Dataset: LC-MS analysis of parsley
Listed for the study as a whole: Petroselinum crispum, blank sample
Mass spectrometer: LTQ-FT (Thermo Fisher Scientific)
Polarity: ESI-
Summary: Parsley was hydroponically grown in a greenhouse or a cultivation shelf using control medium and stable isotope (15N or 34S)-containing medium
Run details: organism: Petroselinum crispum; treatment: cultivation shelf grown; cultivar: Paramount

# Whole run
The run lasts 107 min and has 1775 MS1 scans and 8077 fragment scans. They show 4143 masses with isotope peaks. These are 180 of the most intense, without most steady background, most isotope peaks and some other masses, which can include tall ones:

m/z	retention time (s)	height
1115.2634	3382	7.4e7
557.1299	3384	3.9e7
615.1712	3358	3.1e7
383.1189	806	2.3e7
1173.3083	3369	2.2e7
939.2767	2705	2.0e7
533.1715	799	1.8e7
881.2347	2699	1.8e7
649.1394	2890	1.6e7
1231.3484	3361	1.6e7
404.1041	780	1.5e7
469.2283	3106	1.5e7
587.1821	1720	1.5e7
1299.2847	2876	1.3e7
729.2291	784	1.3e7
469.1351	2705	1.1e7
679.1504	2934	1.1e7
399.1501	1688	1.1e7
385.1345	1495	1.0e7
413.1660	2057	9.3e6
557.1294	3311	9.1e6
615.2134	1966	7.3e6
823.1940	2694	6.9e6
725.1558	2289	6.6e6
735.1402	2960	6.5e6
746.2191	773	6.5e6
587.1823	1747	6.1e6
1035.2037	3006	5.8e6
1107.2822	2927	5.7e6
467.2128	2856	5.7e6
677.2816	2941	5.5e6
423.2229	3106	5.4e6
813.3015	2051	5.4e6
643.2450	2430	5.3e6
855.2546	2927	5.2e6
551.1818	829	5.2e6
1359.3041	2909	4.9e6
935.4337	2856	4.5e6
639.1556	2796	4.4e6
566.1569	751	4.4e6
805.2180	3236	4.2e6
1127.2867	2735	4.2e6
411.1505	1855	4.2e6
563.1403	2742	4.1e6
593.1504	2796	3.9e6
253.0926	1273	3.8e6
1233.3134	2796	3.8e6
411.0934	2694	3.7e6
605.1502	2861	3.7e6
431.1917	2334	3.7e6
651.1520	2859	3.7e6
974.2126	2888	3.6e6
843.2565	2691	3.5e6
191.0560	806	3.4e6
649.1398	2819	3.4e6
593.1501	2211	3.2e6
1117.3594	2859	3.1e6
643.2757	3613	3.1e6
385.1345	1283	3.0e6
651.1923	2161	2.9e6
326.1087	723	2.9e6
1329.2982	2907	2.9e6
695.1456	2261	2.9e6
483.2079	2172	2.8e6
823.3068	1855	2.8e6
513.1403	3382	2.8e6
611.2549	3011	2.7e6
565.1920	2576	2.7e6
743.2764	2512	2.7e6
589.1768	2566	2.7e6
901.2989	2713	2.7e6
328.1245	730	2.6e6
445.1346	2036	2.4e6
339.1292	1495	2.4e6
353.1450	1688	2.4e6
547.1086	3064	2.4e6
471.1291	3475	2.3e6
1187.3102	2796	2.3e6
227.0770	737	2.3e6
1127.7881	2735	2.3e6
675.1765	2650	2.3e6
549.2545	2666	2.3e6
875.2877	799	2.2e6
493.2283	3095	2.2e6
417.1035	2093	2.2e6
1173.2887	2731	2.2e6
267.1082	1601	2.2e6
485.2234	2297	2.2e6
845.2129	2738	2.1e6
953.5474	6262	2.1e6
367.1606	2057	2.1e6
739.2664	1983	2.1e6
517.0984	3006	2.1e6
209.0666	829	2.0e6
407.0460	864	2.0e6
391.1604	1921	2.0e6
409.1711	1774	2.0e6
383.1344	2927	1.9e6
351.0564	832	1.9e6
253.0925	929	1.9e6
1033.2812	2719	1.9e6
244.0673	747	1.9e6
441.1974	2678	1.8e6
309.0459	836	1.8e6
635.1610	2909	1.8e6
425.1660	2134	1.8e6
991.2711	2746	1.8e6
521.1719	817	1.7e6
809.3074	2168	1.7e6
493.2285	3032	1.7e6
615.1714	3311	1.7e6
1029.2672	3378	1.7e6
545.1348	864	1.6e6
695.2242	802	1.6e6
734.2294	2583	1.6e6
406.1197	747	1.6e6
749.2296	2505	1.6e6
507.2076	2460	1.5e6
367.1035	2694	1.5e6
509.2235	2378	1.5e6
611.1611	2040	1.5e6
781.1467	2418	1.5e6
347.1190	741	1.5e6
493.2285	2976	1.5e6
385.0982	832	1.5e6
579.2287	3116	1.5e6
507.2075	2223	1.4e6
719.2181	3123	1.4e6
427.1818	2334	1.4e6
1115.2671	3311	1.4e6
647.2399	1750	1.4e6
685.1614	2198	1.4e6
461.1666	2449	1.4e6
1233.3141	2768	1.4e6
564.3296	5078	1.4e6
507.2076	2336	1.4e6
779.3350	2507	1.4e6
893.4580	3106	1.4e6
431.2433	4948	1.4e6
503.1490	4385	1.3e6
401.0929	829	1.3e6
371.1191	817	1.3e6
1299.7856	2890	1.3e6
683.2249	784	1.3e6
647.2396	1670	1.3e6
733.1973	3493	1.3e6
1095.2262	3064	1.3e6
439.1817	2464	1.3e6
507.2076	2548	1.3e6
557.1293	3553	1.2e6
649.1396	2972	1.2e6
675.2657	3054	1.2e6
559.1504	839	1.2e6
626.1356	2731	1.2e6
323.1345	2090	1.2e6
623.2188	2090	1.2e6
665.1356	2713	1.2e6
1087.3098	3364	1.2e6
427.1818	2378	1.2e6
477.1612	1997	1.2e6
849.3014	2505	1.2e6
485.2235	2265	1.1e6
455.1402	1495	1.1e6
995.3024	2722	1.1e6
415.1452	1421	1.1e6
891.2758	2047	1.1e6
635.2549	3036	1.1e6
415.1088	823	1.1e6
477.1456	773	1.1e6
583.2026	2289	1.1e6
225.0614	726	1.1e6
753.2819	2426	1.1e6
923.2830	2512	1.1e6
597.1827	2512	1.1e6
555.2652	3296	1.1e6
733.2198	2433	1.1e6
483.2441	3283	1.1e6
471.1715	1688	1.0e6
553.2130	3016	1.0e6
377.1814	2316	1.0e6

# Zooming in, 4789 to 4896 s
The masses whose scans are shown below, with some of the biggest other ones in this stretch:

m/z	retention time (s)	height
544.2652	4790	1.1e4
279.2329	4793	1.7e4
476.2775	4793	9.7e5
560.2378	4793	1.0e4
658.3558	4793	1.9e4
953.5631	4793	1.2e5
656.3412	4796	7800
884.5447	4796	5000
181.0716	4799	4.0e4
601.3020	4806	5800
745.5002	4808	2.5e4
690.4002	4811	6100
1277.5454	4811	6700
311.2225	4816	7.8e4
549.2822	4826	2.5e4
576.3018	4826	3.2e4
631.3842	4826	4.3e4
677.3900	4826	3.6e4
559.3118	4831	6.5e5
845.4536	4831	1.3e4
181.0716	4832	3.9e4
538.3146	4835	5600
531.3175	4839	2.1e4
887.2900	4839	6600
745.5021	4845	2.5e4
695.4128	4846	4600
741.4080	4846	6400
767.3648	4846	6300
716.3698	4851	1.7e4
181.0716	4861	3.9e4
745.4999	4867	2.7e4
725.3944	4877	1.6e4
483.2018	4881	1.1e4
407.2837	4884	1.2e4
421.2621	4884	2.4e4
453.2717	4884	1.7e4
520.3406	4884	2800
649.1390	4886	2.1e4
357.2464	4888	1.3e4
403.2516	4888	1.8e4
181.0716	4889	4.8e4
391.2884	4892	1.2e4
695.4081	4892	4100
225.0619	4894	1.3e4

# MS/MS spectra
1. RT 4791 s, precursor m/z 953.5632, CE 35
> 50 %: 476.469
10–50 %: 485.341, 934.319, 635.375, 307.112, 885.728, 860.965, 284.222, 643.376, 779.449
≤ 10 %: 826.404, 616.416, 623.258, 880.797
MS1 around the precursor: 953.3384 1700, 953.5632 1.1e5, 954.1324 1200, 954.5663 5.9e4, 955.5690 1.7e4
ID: Best ion formula, uncertain: C46H87N2O14P2-. This ion alone may not settle the call.

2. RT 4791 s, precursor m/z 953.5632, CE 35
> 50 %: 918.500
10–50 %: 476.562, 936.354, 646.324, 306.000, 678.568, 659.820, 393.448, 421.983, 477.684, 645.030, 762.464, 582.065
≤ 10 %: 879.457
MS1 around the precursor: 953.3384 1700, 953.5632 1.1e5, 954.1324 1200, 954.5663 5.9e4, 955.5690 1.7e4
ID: Best ion formula, uncertain: C46H87N2O14P2-. This ion alone may not settle the call. Much of the strong signal is not assigned to this ion.

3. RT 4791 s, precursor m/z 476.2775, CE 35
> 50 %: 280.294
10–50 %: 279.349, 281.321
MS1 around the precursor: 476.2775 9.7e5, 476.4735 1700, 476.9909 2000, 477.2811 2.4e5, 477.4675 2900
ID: Composition C23H43NO7P-; not identified further. A better scan would help confirm this. Much of the strong signal is not assigned to this ion.

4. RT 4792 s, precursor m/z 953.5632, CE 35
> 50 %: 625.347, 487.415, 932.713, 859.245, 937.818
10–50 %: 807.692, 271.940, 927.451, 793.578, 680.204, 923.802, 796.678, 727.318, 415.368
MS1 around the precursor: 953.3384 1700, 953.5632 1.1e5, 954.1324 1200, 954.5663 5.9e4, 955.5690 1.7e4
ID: Best ion formula, uncertain: C46H87N2O14P2-. This ion alone may not settle the call. Much of the strong signal is not assigned to this ion.

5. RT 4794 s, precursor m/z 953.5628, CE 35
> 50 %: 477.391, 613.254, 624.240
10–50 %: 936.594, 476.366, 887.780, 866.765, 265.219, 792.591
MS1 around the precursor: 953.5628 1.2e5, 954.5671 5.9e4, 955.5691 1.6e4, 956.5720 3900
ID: A weak lead: LPE 18:2, C23H44NO7P, [2M-H]-. This ion alone may not settle the call.
Peaks: 477.391 = C25H53N2O6-; 613.254 = C26H47O12P2-

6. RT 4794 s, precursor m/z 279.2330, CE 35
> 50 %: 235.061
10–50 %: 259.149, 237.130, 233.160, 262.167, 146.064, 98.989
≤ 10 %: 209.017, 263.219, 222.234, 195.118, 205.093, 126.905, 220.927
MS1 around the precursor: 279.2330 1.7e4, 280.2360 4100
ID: Best ion formula, uncertain: C18H31O2-. Much of the strong signal is not assigned to this ion.

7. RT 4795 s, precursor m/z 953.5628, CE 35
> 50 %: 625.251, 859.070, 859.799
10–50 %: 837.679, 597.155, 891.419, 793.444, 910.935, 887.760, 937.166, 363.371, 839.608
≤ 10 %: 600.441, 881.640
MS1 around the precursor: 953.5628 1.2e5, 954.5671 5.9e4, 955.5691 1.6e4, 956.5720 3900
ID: Best ion formula, uncertain: C46H87N2O14P2-. This ion alone may not settle the call. Much of the strong signal is not assigned to this ion.

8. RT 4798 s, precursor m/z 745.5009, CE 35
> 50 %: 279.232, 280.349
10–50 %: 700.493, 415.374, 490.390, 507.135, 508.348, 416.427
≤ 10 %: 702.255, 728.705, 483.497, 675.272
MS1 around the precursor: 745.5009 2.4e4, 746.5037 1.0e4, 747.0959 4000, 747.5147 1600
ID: Best ion formula, uncertain: C40H74O10P-.

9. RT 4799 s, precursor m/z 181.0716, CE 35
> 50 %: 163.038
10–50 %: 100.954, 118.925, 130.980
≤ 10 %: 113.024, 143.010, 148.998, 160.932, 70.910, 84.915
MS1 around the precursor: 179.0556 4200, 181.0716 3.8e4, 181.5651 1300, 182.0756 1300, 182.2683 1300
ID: Best ion formula, uncertain: C6H13O6-. Much of the strong signal is not assigned to this ion.

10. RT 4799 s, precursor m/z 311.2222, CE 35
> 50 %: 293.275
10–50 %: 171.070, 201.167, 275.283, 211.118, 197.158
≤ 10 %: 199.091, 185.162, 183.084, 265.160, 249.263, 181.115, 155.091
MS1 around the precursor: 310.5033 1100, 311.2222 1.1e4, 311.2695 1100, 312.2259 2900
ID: Best ion formula, uncertain: C18H31O4-. Much of the strong signal is not assigned to this ion.

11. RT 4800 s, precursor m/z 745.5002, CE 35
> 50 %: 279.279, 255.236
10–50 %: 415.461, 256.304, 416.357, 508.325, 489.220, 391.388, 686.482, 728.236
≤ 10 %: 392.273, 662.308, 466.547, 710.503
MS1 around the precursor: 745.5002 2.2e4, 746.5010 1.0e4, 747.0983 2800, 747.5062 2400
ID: Best ion formula, uncertain: C40H74O10P-. A better scan would help confirm this. Much of the strong signal is not assigned to this ion.

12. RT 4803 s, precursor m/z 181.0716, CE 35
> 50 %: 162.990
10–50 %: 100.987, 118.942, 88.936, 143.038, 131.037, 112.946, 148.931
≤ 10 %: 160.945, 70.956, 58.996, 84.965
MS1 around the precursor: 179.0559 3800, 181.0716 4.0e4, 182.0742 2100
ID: Best ion formula, uncertain: C6H13O6-. Much of the strong signal is not assigned to this ion.

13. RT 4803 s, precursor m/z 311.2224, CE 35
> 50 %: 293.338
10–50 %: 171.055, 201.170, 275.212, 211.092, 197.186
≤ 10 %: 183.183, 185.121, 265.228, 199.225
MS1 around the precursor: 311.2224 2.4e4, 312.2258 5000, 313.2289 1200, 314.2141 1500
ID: Best ion formula, uncertain: C18H31O4-. Much of the strong signal is not assigned to this ion.

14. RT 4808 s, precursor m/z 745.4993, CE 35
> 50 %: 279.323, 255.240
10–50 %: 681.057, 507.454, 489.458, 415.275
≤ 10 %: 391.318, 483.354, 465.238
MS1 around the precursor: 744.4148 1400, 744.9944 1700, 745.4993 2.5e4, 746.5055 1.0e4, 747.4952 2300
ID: Best ion formula, uncertain: C40H74O10P-. A better scan would help confirm this. Much of the strong signal is not assigned to this ion.

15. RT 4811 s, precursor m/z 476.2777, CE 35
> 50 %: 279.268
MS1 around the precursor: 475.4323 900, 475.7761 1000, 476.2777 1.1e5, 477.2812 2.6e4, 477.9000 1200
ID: Best ion formula, uncertain: C23H43NO7P-.

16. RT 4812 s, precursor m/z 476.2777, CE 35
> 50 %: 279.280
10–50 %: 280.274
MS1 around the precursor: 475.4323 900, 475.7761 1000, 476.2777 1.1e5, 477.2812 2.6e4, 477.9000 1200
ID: Composition C23H43NO7P-; not identified further. A better scan would help confirm this.

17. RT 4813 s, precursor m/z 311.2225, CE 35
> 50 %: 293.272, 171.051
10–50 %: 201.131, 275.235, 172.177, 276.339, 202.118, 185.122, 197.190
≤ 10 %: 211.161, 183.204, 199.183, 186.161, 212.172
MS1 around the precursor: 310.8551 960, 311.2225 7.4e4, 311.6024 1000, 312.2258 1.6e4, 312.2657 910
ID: Best ion formula, uncertain: C18H31O4-. Much of the strong signal is not assigned to this ion.

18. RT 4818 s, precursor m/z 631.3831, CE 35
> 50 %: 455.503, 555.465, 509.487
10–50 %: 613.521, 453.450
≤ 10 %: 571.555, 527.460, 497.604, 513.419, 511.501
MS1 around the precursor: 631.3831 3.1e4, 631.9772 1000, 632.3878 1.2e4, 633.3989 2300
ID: Best ion formula, uncertain: C36H55O9-. This ion alone may not settle the call. Much of the strong signal is not assigned to this ion.

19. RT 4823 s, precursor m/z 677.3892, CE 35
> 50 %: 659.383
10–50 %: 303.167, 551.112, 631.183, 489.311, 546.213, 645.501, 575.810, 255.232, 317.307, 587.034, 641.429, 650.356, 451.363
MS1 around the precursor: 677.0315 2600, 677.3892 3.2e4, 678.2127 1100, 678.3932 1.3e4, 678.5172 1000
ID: Best ion formula, uncertain: C37H57O11-. Much of the strong signal is not assigned to this ion.

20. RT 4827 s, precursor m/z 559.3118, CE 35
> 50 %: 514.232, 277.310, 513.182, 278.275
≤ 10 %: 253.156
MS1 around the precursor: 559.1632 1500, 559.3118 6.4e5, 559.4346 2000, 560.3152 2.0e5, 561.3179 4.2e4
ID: Best ion formula, uncertain: C28H47O11-. Much of the strong signal is not assigned to this ion.

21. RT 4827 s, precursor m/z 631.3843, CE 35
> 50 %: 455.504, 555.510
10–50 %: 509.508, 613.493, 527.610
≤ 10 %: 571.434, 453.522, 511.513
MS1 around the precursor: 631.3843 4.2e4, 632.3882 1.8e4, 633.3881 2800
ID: Best ion formula, uncertain: C36H55O9-. This ion alone may not settle the call. Much of the strong signal is not assigned to this ion.

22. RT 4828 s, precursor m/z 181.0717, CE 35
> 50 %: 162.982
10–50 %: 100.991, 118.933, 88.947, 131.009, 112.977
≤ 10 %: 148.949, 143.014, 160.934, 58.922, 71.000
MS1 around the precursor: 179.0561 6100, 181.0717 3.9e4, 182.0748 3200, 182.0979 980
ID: Best ion formula, uncertain: C6H13O6-. Much of the strong signal is not assigned to this ion.

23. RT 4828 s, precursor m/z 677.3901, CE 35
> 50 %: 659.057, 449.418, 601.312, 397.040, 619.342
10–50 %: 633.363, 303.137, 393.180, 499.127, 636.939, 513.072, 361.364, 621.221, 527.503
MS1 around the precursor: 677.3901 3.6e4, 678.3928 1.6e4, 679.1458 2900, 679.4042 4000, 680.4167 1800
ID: Best ion formula, uncertain: C37H57O11-. A better scan would help confirm this. Much of the strong signal is not assigned to this ion.

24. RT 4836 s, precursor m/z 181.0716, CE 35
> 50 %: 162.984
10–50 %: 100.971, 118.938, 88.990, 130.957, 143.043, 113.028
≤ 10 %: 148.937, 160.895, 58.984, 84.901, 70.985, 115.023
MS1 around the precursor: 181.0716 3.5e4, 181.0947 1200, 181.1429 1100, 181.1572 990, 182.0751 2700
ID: Best ion formula, uncertain: C6H13O6-. Much of the strong signal is not assigned to this ion.

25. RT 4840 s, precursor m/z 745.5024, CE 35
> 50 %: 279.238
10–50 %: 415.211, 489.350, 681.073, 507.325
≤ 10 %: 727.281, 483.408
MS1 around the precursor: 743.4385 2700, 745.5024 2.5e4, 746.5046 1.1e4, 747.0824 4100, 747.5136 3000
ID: Best ion formula, uncertain: C40H74O10P-. Much of the strong signal is not assigned to this ion.

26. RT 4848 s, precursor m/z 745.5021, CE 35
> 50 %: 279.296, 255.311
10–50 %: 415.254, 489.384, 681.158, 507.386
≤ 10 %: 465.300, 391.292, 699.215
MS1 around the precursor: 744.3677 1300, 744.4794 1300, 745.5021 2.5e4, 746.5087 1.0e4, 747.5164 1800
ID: Best ion formula, uncertain: C40H74O10P-. Much of the strong signal is not assigned to this ion.

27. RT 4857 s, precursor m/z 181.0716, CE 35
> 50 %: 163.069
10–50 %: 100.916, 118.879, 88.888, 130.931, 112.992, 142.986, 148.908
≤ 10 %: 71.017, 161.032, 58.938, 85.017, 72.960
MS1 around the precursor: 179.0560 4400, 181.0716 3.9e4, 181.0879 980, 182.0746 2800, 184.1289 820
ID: Best ion formula, uncertain: C6H13O6-. Much of the strong signal is not assigned to this ion.

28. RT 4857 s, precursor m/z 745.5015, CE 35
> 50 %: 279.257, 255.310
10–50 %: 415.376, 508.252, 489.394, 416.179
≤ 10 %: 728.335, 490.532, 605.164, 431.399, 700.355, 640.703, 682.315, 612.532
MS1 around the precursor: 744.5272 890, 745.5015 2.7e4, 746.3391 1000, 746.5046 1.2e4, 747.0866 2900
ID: Best ion formula, uncertain: C40H74O10P-. A better scan would help confirm this. Much of the strong signal is not assigned to this ion.

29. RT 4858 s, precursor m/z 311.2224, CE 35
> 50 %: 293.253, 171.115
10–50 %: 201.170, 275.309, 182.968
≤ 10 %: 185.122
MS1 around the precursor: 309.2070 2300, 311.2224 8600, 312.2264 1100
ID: Best ion formula, uncertain: C18H31O4-. A better scan would help confirm this. Much of the strong signal is not assigned to this ion.

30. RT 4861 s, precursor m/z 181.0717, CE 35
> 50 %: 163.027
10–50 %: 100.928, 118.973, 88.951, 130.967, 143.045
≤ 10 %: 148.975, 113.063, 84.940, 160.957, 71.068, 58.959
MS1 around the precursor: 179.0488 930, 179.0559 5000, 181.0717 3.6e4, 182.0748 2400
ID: Best ion formula, uncertain: C6H13O6-. Much of the strong signal is not assigned to this ion.

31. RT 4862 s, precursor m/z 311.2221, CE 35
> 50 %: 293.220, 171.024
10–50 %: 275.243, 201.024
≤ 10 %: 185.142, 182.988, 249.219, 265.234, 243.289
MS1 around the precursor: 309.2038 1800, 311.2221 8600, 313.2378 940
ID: Best ion formula, uncertain: C18H31O4-. Much of the strong signal is not assigned to this ion.

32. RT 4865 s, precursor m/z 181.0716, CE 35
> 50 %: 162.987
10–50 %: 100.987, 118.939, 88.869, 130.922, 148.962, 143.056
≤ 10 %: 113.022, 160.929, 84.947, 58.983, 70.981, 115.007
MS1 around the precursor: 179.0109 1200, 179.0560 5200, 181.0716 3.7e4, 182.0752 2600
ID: Best ion formula, uncertain: C6H13O6-. Much of the strong signal is not assigned to this ion.

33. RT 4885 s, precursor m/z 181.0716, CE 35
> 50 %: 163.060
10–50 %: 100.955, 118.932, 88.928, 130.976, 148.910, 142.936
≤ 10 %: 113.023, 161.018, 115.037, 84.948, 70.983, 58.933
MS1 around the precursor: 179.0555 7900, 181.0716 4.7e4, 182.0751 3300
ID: Tentatively Mannitol, OCC(O)C(O)C(O)C(O)CO or a related isomer (C6H14O6, [M-H]-). Much of the strong signal is not assigned to this ion.

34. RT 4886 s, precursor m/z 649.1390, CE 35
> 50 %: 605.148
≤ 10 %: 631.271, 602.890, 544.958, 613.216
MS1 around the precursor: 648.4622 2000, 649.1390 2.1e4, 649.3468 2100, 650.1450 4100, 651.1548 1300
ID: Candidate ion formulas, none certain: C22H34O20P-, score 0.43. Precursor loses CO2 to 605.148.

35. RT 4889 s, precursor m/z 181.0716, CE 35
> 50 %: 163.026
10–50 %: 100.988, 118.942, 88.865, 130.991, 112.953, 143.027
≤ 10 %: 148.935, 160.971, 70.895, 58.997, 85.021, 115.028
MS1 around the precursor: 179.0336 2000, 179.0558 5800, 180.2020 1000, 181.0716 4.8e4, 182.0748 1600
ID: Best ion formula, uncertain: C6H13O6-. Much of the strong signal is not assigned to this ion.

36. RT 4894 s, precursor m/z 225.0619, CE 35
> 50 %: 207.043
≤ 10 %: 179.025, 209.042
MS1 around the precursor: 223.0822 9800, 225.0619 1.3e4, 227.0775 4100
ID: Composition C7H13O8-; not identified further. A better scan would help confirm this. Much of the strong signal is not assigned to this ion.

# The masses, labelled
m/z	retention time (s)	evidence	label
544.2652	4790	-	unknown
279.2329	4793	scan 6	tentatively C18H31O2- (the spectrum may be mixed)
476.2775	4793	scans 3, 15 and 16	probably C23H43NO7P- (the spectrum may be mixed)
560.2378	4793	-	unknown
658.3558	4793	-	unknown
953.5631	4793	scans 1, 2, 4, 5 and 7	tentatively LPE 18:2, C23H44NO7P [2M-H]-
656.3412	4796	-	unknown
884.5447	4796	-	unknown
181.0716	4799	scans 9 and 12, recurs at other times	tentatively C6H13O6- (the spectrum may be mixed) (perhaps background, or a peak's tail)
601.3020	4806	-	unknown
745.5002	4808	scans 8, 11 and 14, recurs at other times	tentatively C40H74O10P- (perhaps background, or a peak's tail)
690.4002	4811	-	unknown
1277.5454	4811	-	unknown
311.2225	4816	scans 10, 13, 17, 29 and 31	tentatively C18H31O4- (the spectrum may be mixed)
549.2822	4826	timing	probably [M+Cl]- of the molecule that gives 559.3118 (tentatively C27H46O9)
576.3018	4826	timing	probably [M+NO3]- of the molecule that gives 559.3118 (tentatively C27H46O9)
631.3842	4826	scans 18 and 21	tentatively C36H55O9- (the spectrum may be mixed)
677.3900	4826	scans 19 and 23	tentatively C37H57O11- (the spectrum may be mixed)
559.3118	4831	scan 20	tentatively C28H47O11- (the spectrum may be mixed), which with 549.2822 and 576.3018 fits [M+HCOO]- of C27H46O9
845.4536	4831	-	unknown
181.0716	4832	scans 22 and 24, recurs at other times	tentatively C6H13O6- (the spectrum may be mixed) (perhaps background, or a peak's tail)
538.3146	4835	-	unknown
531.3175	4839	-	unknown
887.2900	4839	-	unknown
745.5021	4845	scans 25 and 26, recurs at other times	tentatively C40H74O10P- (the spectrum may be mixed) (perhaps background, or a peak's tail)
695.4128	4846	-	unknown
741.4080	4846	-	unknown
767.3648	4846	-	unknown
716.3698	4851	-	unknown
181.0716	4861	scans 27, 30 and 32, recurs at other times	tentatively C6H13O6- (the spectrum may be mixed) (perhaps background, or a peak's tail)
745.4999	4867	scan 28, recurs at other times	tentatively C40H74O10P- (the spectrum may be mixed) (perhaps background, or a peak's tail)
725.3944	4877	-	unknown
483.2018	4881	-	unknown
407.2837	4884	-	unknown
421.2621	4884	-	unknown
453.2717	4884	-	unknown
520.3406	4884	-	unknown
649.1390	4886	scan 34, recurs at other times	unknown (perhaps background, or a peak's tail)
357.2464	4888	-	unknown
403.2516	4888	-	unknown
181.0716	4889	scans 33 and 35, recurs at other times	tentatively Mannitol or an isomer, C6H14O6 [M-H]- (the spectrum may be mixed) (perhaps background, or a peak's tail)
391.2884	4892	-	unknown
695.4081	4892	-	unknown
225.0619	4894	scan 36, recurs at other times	probably C7H13O8- (the spectrum may be mixed) (perhaps background, or a peak's tail)

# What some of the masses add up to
- At 4831 s, 3 masses probably come from one molecule, C27H46O9: 559.3118 [M+HCOO]-, 549.2822 [M+Cl]- and 576.3018 [M+NO3]-.